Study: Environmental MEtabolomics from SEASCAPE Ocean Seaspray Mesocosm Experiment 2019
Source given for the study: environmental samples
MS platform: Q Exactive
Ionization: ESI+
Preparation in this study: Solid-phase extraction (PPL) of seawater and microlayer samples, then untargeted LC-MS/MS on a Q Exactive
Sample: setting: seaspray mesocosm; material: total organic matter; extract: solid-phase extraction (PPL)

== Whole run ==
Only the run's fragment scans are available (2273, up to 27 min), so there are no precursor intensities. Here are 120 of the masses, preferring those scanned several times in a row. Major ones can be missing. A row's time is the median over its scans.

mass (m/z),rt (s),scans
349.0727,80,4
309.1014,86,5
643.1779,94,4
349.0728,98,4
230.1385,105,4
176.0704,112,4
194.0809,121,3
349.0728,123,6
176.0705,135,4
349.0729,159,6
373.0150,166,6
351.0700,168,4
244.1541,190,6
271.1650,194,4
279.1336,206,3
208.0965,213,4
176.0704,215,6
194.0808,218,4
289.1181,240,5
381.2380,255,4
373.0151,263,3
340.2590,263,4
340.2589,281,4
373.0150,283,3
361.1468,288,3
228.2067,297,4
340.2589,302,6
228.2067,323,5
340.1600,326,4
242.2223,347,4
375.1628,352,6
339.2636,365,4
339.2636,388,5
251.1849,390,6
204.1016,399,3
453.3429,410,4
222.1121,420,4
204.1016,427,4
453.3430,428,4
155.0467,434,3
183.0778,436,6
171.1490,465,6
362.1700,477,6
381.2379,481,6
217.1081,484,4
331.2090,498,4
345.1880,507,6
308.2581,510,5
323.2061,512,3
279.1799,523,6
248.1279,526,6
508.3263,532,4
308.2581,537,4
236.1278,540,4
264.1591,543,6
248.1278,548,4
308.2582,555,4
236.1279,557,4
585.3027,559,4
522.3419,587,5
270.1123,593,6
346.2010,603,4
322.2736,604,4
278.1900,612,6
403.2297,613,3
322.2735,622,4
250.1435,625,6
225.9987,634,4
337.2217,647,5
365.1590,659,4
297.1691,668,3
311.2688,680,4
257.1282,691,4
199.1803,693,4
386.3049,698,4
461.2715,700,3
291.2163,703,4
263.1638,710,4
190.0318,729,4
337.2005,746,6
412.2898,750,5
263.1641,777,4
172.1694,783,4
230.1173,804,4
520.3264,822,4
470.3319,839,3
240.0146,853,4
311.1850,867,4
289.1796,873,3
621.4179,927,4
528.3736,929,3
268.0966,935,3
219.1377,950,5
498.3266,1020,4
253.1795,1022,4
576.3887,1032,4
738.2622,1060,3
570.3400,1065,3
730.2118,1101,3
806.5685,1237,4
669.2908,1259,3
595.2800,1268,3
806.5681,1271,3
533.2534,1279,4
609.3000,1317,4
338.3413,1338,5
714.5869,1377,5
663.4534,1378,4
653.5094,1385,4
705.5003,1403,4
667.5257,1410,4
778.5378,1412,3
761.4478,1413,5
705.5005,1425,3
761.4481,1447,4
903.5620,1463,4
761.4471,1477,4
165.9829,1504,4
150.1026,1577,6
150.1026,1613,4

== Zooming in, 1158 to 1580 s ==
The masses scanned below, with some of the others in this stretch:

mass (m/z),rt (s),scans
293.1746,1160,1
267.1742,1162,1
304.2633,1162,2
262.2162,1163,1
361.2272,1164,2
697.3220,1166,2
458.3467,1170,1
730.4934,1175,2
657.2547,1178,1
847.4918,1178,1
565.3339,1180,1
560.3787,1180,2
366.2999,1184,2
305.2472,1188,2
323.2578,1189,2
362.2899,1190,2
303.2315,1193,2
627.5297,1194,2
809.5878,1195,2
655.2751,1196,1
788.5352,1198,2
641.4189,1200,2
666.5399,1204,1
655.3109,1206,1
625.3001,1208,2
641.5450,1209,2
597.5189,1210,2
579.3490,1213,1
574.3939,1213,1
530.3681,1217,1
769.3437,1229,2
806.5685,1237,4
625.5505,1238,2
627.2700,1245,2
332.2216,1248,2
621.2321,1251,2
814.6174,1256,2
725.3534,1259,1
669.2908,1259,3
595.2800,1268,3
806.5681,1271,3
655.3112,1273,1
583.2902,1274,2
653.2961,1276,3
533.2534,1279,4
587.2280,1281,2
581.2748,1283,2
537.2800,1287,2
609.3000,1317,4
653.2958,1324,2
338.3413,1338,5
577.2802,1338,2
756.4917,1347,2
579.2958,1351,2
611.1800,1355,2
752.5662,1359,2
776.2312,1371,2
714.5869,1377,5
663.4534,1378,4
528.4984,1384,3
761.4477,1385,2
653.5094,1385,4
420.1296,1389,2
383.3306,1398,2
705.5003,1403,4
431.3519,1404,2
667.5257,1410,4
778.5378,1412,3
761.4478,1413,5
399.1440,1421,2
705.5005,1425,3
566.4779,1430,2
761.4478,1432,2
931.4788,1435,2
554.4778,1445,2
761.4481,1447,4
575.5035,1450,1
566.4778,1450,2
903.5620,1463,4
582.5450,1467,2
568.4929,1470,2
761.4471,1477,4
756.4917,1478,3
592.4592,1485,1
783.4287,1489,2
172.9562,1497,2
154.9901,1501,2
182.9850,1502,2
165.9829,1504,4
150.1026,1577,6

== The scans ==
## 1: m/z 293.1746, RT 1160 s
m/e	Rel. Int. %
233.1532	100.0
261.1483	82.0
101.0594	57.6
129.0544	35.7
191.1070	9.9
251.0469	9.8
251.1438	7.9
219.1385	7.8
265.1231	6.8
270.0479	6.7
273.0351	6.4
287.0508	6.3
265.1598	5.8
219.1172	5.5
Ion C17H25O4+, likely [M+H]+ of C17H24O4; structure open.
Peak assignments: 101.0594 = C5H9O2+; 129.0544 = C6H9O3+; 191.1070 = C12H15O2+; 219.1385 = C14H19O2+ (loss of C3H6O2); 233.1532 = C15H21O2+ (loss of C2H4O2); 261.1483 = C16H21O3+ (loss of CH4O)
Candidates for C17H24O4 [M+H]+, with the chance of each: COC(=O)CCCC(=O)c1cc(C(C)C)c(OC)cc1C, p=11%; methyl 5-(4-ethoxy-2,3,6-trimethylphenyl)-5-oxopentanoate, CCOc1cc(C)c(C(=O)CCCC(=O)OC)c(C)c1C, p=6%; not listed, p=83%

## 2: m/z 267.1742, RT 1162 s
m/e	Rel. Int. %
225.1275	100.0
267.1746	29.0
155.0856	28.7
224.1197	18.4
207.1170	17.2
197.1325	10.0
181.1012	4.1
Ion formula C19H23O+; adduct and structure open.
Peak assignments: 155.0856 = C12H11+; 181.1012 = C14H13+ (loss of C5H10O); 197.1325 = C15H17+ (loss of C4H6O); 207.1170 = C16H15+ (loss of C3H8O); 224.1197 = C16H16O+•; 225.1275 = C16H17O+ (loss of C3H6); 267.1746 = C19H23O+ (precursor)

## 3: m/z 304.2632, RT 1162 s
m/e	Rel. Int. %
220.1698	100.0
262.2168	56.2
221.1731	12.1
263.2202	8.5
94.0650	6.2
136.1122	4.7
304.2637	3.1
Ion C20H34NO+, likely [M+H]+ of C20H33NO; structure open.
Peak assignments: 94.0650 = C6H8N+; 136.1122 = C9H14N+; 220.1698 = C14H22NO+ (loss of C6H12); 262.2168 = C17H28NO+ (loss of C3H6); 304.2637 = C20H34NO+ (precursor)
Candidates for C20H33NO [M+H]+, with the chance of each: CCCCCCCC(=O)Nc1c(C(C)C)cccc1C(C)C (in silico), p=16%; not listed, p=84%

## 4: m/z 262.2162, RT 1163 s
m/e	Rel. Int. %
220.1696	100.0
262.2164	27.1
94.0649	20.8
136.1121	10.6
Ion formula C17H28NO+; adduct and structure open.
Peak assignments: 94.0649 = C6H8N+; 136.1121 = C9H14N+; 220.1696 = C14H22NO+ (loss of C3H6); 262.2164 = C17H28NO+ (precursor)

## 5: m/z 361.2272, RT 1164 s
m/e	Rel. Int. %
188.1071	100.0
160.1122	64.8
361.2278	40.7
Ion C24H29N2O+, likely [M+H]+ of C24H28N2O; structure open.
Peak assignments: 160.1122 = C11H14N+; 188.1071 = C12H14NO+; 361.2278 = C24H29N2O+ (precursor)
Candidates for C24H28N2O [M+H]+, with the chance of each: CN1C(=CC2C(=O)C(C)(C)c3ccccc3N2C)C(C)(C)c2ccccc21, p=26%; CN1C2=CC3(OC2C(C)(C)c2ccccc21)N(C)c1ccccc1C3(C)C, p=11%; CN(C)c1ccc(C=C2CCCC(=Cc3ccc(N(C)C)cc3)C2=O)cc1, p=5%; not listed, p=58%

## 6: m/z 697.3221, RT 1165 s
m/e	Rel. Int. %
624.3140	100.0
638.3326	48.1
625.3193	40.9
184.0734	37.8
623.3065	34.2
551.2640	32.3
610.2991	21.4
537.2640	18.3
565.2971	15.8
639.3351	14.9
Mass differences fit C6H10O4 to 551.2640. Tentative formulas, best first: C33H54NaO12S+, score 0.49.

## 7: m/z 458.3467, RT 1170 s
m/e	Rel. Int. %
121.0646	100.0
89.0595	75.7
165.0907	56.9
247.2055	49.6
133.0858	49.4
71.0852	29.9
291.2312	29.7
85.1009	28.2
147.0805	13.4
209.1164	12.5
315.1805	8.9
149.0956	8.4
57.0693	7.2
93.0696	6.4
[M+NH4]+ of C25H44O6; a weak lead is CCCCCCCCCc1ccc(OCCOCCOCCOCCOCCO)cc1 or something close to it. Class: Benzene and substituted derivatives.
Peak assignments: 57.0693 = C4H9+; 71.0852 = C5H11+; 85.1009 = C6H13+; 93.0696 = C7H9+; 121.0646 = C8H9O+; 147.0805 = C10H11O+; 149.0956 = C10H13O+; 165.0907 = C10H13O2+; 209.1164 = C12H17O3+; 247.2055 = C17H27O+; 315.1805 = C16H27O6+
Candidates for C25H44O6 [M+NH4]+, with the chance of each: CCCCCCCCCc1ccc(OCCOCCOCCOCCOCCO)cc1, p=17%; CCCCCCC(C)(C)c1ccc(OCCOCCOCCOCCOCCO)cc1, p=13%; not listed, p=70%

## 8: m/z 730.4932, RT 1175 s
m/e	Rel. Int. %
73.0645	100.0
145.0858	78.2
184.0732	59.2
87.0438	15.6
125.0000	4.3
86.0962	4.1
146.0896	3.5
Small ions: 145.0858 C7H13O3+, 87.0438 C4H7O2+, 73.0645 C4H9O+.

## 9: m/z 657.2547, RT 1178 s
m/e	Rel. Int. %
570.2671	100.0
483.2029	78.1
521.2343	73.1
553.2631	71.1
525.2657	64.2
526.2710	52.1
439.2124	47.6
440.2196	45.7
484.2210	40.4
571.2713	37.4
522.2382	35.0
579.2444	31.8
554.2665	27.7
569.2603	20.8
Ion formula C35H37N4O9+; adduct and structure open. This scan alone may not settle the call.

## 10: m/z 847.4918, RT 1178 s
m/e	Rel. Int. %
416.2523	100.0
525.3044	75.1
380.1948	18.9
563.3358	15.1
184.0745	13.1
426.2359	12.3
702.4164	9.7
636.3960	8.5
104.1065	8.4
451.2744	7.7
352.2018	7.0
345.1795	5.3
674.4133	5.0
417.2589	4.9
Ion C44H68N6NaO9+, likely [M+Na]+ of C44H68N6O9; structure open. This scan alone may not settle the call.
Peak assignments: 104.1065 = C5H14NO+; 352.2018 = C21H26N3O2+; 380.1948 = C20H27N3NaO3+; 416.2523 = C21H35N3NaO4+

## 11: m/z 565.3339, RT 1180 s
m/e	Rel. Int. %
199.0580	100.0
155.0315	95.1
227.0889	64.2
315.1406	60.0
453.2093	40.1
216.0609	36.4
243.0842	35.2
Ion C29H50NaO9+, likely [M+Na]+ of C29H50O9; structure open. This scan alone may not settle the call.
Peak assignments: 155.0315 = C5H8NaO4+; 199.0580 = C7H12NaO5+; 227.0889 = C9H16NaO5+; 243.0842 = C9H16NaO6+; 315.1406 = C13H24NaO7+; 453.2093 = C21H34NaO9+

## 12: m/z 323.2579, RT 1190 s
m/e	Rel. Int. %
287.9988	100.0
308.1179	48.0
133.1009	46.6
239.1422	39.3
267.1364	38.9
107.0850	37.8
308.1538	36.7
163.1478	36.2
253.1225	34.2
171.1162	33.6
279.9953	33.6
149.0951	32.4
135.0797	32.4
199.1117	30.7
Tentative composition C20H35O3+.

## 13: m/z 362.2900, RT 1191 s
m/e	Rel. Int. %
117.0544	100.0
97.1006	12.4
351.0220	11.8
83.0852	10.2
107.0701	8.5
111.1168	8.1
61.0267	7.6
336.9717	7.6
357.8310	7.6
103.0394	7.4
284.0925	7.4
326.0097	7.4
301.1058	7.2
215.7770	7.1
Tentative composition C19H40NO5+. This scan alone may not settle the call.
Peak assignments: 83.0852 = C6H11+; 97.1006 = C7H13+; 103.0394 = C4H7O3+; 107.0701 = C4H11O3+; 111.1168 = C8H15+; 117.0544 = C5H9O3+

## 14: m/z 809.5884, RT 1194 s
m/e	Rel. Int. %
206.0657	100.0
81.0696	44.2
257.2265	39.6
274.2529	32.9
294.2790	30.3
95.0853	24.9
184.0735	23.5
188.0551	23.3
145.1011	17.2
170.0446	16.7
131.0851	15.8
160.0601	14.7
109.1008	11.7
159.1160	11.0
Small ions: 170.0446 C7H8NO4+, 160.0601 C6H10NO4+, 145.1011 C11H13+, 131.0851 C10H11+, 109.1008 C8H13+, 95.0853 C7H11+, 81.0696 C6H9+.

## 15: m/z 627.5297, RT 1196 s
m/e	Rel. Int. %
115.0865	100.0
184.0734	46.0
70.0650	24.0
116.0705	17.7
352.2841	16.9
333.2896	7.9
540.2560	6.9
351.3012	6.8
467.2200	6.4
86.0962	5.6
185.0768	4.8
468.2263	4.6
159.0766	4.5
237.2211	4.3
Small ions: 116.0705 C5H10NO2+, 115.0865 C5H11N2O+, 86.0962 C5H12N+, 70.0650 C4H8N+. Often a marker: 70.0650 (proline immonium); isomers are possible.

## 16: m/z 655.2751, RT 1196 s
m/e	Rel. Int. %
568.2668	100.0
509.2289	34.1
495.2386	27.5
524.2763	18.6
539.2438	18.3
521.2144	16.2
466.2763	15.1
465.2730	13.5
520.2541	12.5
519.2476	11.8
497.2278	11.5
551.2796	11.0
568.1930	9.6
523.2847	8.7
Tentative composition C36H39N4O8+.
Peak assignments: 497.2278 = C27H33N2O7+; 509.2289 = C28H33N2O7+; 519.2476 = C30H35N2O6+; 521.2144 = C28H31N3O7+•; 524.2763 = C32H36N4O3+•

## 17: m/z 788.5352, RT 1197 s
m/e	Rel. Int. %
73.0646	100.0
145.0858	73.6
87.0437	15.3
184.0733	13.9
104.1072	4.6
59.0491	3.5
Small ions: 145.0858 C7H13O3+, 87.0437 C4H7O2+, 73.0646 C4H9O+.

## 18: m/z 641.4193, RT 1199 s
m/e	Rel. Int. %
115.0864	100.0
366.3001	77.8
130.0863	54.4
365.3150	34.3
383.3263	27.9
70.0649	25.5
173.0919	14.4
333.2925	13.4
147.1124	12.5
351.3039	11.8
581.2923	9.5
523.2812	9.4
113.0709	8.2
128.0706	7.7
Small ions: 173.0919 C7H13N2O3+, 147.1124 C6H15N2O2+, 130.0863 C6H12NO2+, 128.0706 C6H10NO2+, 115.0864 C5H11N2O+, 113.0709 C5H9N2O+, 70.0649 C4H8N+. Often a marker: 70.0649 (proline immonium); isomers are possible.

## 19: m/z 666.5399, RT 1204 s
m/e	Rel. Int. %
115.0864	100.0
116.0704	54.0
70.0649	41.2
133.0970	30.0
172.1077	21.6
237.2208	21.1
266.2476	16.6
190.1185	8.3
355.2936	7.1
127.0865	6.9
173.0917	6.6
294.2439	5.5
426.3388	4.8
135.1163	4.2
Tentative composition C38H72N3O6+.
Peak assignments: 70.0649 = C4H8N+; 115.0864 = C5H11N2O+; 116.0704 = C5H10NO2+; 127.0865 = C6H11N2O+; 133.0970 = C5H13N2O2+; 135.1163 = C10H15+; 172.1077 = C7H14N3O2+; 173.0917 = C7H13N2O3+; 190.1185 = C7H16N3O3+; 237.2208 = C16H29O+; 266.2476 = C17H32NO+

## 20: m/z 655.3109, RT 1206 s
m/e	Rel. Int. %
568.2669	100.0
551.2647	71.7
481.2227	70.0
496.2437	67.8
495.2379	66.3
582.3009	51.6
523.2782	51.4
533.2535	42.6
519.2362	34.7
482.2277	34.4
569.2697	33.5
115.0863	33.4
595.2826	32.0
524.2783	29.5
Tentative composition C37H43N4O7+.
Peak assignments: 115.0863 = C5H11N2O+; 496.2437 = C27H34N3O6+; 519.2362 = C31H35O7+; 523.2782 = C30H39N2O6+; 524.2783 = C34H38NO4+; 551.2647 = C33H35N4O4+

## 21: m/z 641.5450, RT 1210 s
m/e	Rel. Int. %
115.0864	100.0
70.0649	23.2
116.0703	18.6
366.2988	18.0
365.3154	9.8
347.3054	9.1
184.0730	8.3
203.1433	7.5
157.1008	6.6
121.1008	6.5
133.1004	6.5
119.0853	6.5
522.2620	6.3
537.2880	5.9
Ion C37H73N2O6+, likely [M+H]+ of C37H72N2O6; structure open. Class: Carboxylic acids and derivatives.
Peak assignments: 70.0649 = C4H8N+; 115.0864 = C5H11N2O+; 116.0703 = C5H10NO2+; 119.0853 = C9H11+; 121.1008 = C9H13+; 133.1004 = C10H13+; 157.1008 = C12H13+; 203.1433 = C14H19O+; 347.3054 = C22H39N2O+; 365.3154 = C22H41N2O2+; 366.2988 = C22H40NO3+
Candidates for C37H72N2O6 [M+H]+, with the chance of each: CC(C)CCCCCCCCCCCC(CC(=O)NC(CCCN)C(=O)O)OC(=O)CC(O)CCCCCCCCCC(C)C (in silico), p=12%; CC(C)CCCCCCCCCCCC(O)CC(=O)NC(CCCN)C(=O)OC(CCCCCCCCCC(C)C)CC(=O)O (in silico), p=4%; not listed, p=84%

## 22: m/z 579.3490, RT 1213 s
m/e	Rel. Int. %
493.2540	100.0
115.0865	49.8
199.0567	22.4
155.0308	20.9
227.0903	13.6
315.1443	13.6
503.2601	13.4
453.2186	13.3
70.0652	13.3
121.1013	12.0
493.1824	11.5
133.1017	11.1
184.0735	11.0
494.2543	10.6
Small ions: 121.1013 C9H13+, 115.0865 C5H11N2O+, 70.0652 C4H8N+.

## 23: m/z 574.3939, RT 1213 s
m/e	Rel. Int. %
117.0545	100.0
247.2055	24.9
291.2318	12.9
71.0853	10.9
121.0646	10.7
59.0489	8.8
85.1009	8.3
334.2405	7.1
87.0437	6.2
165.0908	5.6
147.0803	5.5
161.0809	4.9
[M+NH4]+ of C30H52O9; a weak lead is CCCCCCCCCc1ccc(OCCOCCOCCOCCOCCOCCOCC(=O)OC)cc1 or something close to it. Class: Phenol ethers.
Peak assignments: 59.0489 = C3H7O+; 71.0853 = C5H11+; 85.1009 = C6H13+; 87.0437 = C4H7O2+; 117.0545 = C5H9O3+; 121.0646 = C8H9O+; 147.0803 = C10H11O+; 161.0809 = C7H13O4+; 165.0908 = C10H13O2+; 247.2055 = C17H27O+; 291.2318 = C19H31O2+
Candidates for C30H52O9 [M+NH4]+, with the chance of each: CCCCCCCCCc1ccc(OCCOCCOCCOCCOCCOCCOCC(=O)OC)cc1, p=41%; CCCCCCCCCc1ccc(OCCOCCOCCOCCOCCOCCOCCC(=O)O)cc1, p=19%; not listed, p=40%

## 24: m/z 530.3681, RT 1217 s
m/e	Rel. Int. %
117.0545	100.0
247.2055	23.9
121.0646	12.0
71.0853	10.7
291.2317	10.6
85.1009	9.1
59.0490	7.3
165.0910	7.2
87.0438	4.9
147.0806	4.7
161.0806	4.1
[M+NH4]+ of C28H48O8; a weak lead is CCCCCCCCCc1ccc(OCCOCCOCCOCCOCCOCC(=O)OC)cc1 or something close to it.
Peak assignments: 59.0490 = C3H7O+; 71.0853 = C5H11+; 85.1009 = C6H13+; 87.0438 = C4H7O2+; 117.0545 = C5H9O3+; 121.0646 = C8H9O+; 147.0806 = C10H11O+; 161.0806 = C7H13O4+; 165.0910 = C10H13O2+; 247.2055 = C17H27O+; 291.2317 = C19H31O2+
Candidates for C28H48O8 [M+NH4]+, with the chance of each: CCCCCCCCCc1ccc(OCCOCCOCCOCCOCCOCC(=O)OC)cc1, p=27%; CCCCCCC(C)(C)c1ccc(OCCOCCOCCOCCOCCOCC(=O)OC)cc1 (in silico), p=9%; not listed, p=64%

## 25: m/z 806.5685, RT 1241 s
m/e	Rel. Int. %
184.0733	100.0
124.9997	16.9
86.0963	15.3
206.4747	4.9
Lipid PC 38:6 (C46H80NO8P, [M+H]+); chains and positions are not fixed.
Peak assignments: 86.0963 = C5H12N+; 124.9997 = C2H6O4P+; 184.0733 = C5H15NO4P+

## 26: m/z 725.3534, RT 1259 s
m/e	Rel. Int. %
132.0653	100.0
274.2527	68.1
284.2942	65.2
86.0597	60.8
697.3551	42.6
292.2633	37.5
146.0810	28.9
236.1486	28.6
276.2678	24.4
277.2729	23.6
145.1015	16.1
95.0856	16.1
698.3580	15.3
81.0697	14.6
Small ions: 146.0810 C6H12NO3+, 145.1015 C11H13+, 132.0653 C5H10NO3+, 95.0856 C7H11+, 86.0597 C4H8NO+, 81.0697 C6H9+.

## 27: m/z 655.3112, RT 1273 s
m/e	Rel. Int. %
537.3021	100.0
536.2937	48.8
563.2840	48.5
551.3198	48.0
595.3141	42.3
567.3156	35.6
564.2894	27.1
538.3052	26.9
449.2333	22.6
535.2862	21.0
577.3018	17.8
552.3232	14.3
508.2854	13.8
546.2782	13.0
Ion formula C37H43N4O7+; adduct and structure open. This scan alone may not settle the call.

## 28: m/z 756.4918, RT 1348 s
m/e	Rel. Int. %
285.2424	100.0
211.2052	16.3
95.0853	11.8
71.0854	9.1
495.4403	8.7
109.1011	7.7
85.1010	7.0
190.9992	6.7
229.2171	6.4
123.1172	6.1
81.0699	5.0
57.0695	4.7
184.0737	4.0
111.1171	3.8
Likely the lipid SQDG 28:0 (C37H70O12S, [M+NH4]+).
Peak assignments: 57.0695 = C4H9+; 71.0854 = C5H11+; 81.0699 = C6H9+; 85.1010 = C6H13+; 95.0853 = C7H11+; 109.1011 = C8H13+; 123.1172 = C9H15+; 211.2052 = C14H27O+; 285.2424 = C17H33O3+; 495.4403 = C31H59O4+

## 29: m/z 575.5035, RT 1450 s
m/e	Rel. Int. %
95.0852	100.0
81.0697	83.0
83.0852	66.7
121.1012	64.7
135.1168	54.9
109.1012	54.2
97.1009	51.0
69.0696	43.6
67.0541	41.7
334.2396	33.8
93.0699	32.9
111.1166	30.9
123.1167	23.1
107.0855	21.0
Ion C37H67O4+, likely [M+H-H2O]+ of C37H68O5; structure open. Class: Glycerolipids.
Peak assignments: 67.0541 = C5H7+; 69.0696 = C5H9+; 81.0697 = C6H9+; 83.0852 = C6H11+; 93.0699 = C7H9+; 95.0852 = C7H11+; 97.1009 = C7H13+; 107.0855 = C8H11+; 109.1012 = C8H13+; 111.1166 = C8H15+; 121.1012 = C9H13+; 123.1167 = C9H15+; 135.1168 = C10H15+

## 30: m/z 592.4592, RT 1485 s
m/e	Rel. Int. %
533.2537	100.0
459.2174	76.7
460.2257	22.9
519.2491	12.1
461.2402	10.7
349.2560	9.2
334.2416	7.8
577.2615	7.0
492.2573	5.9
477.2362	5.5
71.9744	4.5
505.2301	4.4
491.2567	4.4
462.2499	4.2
Tentative composition C32H66NO6S+. This scan alone may not settle the call. Some main peaks are unassigned, so the spectrum may be mixed.

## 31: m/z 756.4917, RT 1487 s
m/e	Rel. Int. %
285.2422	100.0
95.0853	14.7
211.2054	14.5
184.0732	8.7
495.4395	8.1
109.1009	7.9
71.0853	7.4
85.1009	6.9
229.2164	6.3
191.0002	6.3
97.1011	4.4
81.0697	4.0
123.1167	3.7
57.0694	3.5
Likely the lipid SQDG 28:0 (C37H70O12S, [M+NH4]+).
Peak assignments: 71.0853 = C5H11+; 81.0697 = C6H9+; 85.1009 = C6H13+; 95.0853 = C7H11+; 97.1011 = C7H13+; 109.1009 = C8H13+; 191.0002 = C6H7O5S+; 211.2054 = C14H27O+; 229.2164 = C14H29O2+; 285.2422 = C17H33O3+; 495.4395 = C31H59O4+

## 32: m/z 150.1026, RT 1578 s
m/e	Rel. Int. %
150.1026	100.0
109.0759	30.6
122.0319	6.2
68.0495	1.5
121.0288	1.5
Ion formula C8H12N3+; adduct and structure open.
Peak assignments: 68.0495 = C4H6N+ (loss of C4H6N2); 109.0759 = C6H9N2+ (loss of C2H3N); 150.1026 = C8H12N3+ (precursor)

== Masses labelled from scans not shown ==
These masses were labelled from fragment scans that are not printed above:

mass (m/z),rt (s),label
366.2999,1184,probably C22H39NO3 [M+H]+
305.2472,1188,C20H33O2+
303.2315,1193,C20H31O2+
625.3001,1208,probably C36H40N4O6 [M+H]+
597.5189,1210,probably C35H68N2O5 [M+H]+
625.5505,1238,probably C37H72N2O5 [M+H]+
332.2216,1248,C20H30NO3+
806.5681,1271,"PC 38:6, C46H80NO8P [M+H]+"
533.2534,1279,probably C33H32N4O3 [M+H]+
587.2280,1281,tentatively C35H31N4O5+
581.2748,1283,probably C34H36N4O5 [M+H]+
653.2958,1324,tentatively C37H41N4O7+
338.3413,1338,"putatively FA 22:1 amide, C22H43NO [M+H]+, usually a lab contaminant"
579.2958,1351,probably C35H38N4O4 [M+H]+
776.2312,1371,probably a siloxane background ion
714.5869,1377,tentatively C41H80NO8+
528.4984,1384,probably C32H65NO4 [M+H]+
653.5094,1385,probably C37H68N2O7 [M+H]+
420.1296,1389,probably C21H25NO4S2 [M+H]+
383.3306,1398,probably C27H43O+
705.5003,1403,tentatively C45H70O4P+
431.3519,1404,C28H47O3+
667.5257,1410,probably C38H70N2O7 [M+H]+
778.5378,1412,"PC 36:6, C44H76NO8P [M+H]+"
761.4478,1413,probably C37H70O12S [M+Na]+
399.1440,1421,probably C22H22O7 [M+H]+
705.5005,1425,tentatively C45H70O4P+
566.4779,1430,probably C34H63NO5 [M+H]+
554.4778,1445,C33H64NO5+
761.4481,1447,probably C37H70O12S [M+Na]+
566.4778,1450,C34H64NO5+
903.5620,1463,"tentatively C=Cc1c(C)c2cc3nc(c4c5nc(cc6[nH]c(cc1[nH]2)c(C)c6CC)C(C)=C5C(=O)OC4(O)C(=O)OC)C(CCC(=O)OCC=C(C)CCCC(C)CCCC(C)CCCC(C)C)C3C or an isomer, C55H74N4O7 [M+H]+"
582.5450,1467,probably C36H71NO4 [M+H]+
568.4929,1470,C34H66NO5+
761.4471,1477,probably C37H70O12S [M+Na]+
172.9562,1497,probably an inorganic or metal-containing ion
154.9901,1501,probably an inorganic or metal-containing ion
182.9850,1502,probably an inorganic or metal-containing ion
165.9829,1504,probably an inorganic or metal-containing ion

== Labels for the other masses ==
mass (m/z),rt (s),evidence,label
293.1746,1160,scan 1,probably C17H24O4 [M+H]+
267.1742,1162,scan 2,C19H23O+
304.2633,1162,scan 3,probably C20H33NO [M+H]+
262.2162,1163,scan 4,C17H28NO+
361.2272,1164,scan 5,probably C24H28N2O [M+H]+
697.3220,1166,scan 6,unassigned
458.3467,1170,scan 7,"tentatively CCCCCCCCCc1ccc(OCCOCCOCCOCCOCCO)cc1 or an isomer, C25H44O6 [M+NH4]+, usually a lab contaminant"
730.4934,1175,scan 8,unassigned
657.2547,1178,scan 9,probably C35H37N4O9+
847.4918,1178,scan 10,probably C44H68N6O9 [M+Na]+
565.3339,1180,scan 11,probably C29H50O9 [M+Na]+
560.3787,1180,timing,probably [M+NH4]+ of the molecule that gives 565.3339 (C29H50O9)
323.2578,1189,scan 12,tentatively C20H35O3+
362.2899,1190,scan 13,tentatively C19H40NO5+
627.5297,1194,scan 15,unassigned
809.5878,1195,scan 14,unassigned
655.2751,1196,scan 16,tentatively C36H39N4O8+
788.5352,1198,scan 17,unassigned
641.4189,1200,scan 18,unassigned
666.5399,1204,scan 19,tentatively C38H72N3O6+
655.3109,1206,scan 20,tentatively C37H43N4O7+
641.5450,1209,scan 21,probably C37H72N2O6 [M+H]+
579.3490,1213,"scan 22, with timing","probably [M+Na]+ of the molecule that gives 574.3939 (C30H52O9), usually a lab contaminant"
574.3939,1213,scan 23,"tentatively CCCCCCCCCc1ccc(OCCOCCOCCOCCOCCOCCOCC(=O)OC)cc1 or an isomer, C30H52O9 [M+NH4]+, usually a lab contaminant"
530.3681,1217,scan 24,"tentatively CCCCCCCCCc1ccc(OCCOCCOCCOCCOCCOCC(=O)OC)cc1 or an isomer, C28H48O8 [M+NH4]+, usually a lab contaminant"
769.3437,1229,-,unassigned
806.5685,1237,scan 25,"PC 38:6, C46H80NO8P [M+H]+"
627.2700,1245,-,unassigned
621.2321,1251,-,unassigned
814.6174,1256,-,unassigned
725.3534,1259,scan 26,unassigned
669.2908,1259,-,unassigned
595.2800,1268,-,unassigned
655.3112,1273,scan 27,probably C37H43N4O7+
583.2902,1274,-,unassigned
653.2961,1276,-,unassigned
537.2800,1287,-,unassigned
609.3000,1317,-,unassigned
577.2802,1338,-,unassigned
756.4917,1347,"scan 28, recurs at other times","likely SQDG 28:0, C37H70O12S [M+NH4]+ (perhaps background, or a peak's tail)"
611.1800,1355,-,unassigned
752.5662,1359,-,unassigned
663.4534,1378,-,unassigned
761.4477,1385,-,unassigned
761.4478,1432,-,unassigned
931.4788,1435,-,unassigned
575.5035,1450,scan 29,probably C37H68O5 [M+H-H2O]+
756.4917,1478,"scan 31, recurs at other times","likely SQDG 28:0, C37H70O12S [M+NH4]+ (perhaps background, or a peak's tail)"
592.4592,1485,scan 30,tentatively C32H66NO6S+ (the spectrum may be mixed)
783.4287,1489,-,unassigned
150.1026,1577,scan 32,C8H12N3+

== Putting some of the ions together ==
- At 1180 s, 2 masses probably come from one molecule, C29H50O9: 565.3339 [M+Na]+ and 560.3787 [M+NH4]+.
- At 1213 s, 2 masses probably come from one molecule, tentatively CCCCCCCCCc1ccc(OCCOCCOCCOCCOCCOCCOCC(=O)OC)cc1 or an isomer (C30H52O9), usually a lab contaminant: 574.3939 [M+NH4]+ and 579.3490 [M+Na]+.